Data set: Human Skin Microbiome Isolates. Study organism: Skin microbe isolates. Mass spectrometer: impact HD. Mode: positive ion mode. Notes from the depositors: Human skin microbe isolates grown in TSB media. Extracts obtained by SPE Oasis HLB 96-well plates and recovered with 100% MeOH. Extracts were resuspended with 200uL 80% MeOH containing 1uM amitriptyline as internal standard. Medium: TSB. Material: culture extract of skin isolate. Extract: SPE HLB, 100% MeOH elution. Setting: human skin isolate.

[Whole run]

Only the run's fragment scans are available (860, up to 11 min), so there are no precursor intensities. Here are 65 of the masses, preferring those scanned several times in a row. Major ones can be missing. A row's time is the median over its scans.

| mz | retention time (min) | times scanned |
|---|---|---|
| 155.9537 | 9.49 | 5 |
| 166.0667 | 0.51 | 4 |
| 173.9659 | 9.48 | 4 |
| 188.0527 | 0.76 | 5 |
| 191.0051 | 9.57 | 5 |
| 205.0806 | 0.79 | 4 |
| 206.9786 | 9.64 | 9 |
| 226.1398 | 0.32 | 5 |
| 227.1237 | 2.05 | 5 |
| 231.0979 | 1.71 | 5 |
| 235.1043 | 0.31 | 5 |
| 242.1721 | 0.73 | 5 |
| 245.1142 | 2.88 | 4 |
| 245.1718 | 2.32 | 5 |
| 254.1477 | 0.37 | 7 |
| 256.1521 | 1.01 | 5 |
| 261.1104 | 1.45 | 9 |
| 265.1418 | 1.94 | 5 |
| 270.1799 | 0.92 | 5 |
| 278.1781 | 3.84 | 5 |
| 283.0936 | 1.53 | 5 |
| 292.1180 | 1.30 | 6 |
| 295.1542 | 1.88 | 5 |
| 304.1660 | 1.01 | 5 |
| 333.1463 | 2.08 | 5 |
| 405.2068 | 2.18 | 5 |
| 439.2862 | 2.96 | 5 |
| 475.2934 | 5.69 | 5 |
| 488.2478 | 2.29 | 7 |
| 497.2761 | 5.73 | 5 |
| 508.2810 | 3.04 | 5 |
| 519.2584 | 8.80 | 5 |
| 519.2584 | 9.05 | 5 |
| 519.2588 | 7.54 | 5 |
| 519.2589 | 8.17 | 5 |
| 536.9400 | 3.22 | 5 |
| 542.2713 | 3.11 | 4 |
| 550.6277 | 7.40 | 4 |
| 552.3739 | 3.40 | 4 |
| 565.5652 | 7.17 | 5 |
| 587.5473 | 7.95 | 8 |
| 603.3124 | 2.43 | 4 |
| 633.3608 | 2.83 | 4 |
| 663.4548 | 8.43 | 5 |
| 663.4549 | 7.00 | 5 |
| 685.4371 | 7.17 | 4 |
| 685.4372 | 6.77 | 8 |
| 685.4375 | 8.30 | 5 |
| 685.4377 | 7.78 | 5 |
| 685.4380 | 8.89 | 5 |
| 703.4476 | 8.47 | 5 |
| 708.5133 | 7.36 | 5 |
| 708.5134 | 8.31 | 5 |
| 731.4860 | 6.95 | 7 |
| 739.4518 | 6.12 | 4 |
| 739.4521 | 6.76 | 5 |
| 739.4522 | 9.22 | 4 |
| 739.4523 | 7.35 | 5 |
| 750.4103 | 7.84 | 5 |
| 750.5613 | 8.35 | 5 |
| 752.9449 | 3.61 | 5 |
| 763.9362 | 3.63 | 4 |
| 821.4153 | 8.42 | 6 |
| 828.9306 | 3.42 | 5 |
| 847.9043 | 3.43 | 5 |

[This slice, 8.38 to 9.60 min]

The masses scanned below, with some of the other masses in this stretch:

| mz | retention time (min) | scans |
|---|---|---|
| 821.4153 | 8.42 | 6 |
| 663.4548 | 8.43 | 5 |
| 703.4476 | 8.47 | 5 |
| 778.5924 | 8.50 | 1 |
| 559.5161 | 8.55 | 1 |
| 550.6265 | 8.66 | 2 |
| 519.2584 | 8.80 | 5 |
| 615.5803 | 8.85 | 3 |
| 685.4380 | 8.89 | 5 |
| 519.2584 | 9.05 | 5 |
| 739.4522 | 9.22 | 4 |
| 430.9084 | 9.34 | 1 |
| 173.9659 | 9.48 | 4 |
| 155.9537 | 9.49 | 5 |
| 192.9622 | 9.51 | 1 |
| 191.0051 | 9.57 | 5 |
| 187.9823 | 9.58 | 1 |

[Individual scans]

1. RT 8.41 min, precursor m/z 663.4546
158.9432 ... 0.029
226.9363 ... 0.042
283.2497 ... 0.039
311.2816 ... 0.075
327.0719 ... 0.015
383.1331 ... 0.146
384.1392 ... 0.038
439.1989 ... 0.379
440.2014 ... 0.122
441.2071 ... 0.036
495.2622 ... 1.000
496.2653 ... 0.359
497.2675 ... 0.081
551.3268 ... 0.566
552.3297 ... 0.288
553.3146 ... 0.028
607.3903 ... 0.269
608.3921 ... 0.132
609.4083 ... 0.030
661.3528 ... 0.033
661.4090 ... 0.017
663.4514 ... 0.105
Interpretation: Composition C42H64O4P+; not identified further. A better scan would help confirm this.

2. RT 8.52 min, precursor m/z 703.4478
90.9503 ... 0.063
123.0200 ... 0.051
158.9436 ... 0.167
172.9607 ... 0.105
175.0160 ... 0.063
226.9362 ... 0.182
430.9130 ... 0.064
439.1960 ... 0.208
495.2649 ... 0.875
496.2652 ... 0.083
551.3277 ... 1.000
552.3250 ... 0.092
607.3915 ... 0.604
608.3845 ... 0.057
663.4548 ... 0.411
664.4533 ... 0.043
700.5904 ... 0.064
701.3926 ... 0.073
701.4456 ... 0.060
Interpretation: Best ion formula, uncertain: C42H65NaO5P+.
Assigned peaks: 172.9607: C3H3NaO5P+; 607.3915: C38H56O4P+ (loss of C4H9NaO); 663.4548: C42H64O4P+ (loss of HNaO)

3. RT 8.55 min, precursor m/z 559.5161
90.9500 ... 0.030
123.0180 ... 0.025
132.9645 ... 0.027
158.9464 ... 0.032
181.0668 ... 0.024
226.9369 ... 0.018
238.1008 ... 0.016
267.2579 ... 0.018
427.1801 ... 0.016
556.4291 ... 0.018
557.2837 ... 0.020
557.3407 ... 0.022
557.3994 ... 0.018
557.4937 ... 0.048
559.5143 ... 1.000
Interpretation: Reads as inorganic or metal-containing ion. A better scan would help confirm this.

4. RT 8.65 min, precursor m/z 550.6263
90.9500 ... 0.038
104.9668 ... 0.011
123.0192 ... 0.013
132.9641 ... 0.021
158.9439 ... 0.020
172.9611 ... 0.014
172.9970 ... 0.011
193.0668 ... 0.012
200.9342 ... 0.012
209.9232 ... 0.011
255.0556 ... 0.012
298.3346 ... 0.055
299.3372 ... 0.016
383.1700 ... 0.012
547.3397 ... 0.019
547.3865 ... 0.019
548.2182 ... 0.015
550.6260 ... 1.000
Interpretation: Reads as inorganic or metal-containing ion. A better scan would help confirm this.

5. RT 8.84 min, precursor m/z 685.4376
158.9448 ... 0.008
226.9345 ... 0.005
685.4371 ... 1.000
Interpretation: Best ion formula, uncertain: C42H63NaO4P+. This ion alone may not settle the call.

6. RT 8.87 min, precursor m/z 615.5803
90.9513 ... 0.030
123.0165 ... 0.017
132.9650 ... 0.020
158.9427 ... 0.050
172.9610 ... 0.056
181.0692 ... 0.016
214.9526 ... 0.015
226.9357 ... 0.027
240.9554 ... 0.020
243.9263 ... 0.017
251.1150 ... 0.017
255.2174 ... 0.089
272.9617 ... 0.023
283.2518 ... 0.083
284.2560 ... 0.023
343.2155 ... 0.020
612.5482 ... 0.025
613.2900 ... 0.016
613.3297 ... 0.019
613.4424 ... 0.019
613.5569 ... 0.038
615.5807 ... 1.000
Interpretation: Reads as inorganic or metal-containing ion.

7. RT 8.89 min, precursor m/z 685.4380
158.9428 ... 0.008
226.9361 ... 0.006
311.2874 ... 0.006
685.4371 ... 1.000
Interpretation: Composition C42H63NaO4P+; not identified further. This ion alone may not settle the call.

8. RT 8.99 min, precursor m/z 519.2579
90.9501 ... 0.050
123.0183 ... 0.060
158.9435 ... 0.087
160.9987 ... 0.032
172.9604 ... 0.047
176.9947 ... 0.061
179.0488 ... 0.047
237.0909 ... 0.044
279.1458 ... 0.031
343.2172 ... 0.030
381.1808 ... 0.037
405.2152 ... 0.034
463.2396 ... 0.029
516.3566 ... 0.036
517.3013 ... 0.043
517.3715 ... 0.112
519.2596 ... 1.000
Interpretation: Best ion formula, uncertain: C27H34F3N4O3+. A better scan would help confirm this.

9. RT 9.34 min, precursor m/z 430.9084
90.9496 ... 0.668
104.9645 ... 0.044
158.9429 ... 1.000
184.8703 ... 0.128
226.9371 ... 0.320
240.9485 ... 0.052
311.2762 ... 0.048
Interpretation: Reads as inorganic or metal-containing ion.

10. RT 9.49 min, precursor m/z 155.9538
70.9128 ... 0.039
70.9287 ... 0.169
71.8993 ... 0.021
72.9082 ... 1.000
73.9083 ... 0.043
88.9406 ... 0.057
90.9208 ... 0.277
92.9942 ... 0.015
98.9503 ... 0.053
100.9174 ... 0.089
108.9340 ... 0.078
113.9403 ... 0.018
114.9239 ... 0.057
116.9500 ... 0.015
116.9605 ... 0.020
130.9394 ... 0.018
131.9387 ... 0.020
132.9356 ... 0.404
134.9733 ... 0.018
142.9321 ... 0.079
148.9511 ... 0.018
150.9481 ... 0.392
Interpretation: Reads as inorganic or metal-containing ion.

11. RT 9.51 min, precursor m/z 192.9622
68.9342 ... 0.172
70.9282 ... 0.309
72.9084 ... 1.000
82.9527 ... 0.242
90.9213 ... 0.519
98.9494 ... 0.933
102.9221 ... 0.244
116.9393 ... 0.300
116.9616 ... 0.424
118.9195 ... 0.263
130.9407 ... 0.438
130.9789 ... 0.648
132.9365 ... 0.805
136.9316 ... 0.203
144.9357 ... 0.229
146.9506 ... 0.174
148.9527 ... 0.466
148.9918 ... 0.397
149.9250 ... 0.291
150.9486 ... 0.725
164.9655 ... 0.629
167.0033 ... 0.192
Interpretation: Reads as inorganic or metal-containing ion.

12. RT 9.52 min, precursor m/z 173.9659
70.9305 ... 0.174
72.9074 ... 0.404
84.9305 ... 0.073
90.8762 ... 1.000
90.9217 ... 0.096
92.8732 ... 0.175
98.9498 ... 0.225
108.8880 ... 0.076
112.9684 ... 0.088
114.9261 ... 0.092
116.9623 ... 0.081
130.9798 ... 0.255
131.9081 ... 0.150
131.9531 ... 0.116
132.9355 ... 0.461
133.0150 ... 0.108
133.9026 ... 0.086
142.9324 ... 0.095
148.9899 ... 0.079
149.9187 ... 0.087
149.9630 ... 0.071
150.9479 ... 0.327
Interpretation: Reads as inorganic or metal-containing ion.

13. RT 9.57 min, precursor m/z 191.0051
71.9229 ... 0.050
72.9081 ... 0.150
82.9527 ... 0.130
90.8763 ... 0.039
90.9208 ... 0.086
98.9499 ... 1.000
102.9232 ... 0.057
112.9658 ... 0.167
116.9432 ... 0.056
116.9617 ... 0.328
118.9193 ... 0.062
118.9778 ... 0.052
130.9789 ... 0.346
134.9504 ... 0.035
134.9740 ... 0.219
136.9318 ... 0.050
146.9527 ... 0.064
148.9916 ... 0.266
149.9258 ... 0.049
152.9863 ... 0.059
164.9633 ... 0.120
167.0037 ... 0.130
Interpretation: Reads as inorganic or metal-containing ion.

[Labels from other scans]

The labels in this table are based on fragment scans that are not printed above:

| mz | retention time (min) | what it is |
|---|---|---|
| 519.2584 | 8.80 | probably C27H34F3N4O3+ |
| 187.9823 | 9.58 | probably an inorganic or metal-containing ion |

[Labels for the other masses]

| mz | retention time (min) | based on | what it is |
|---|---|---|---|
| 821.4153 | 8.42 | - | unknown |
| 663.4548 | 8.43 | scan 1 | probably C42H64O4P+ |
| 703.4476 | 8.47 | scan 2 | tentatively C42H65NaO5P+ |
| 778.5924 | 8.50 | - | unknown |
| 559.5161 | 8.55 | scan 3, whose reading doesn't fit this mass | unknown |
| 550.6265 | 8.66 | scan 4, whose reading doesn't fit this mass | unknown |
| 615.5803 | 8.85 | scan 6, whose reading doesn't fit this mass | unknown |
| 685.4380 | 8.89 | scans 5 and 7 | tentatively C42H63NaO4P+ |
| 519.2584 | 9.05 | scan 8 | tentatively C27H34F3N4O3+ |
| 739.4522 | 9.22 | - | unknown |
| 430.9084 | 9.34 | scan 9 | probably an inorganic or metal-containing ion |
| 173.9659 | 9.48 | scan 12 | probably an inorganic or metal-containing ion |
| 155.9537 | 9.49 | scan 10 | probably an inorganic or metal-containing ion |
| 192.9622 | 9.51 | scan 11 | probably an inorganic or metal-containing ion |
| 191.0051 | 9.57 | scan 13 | probably an inorganic or metal-containing ion |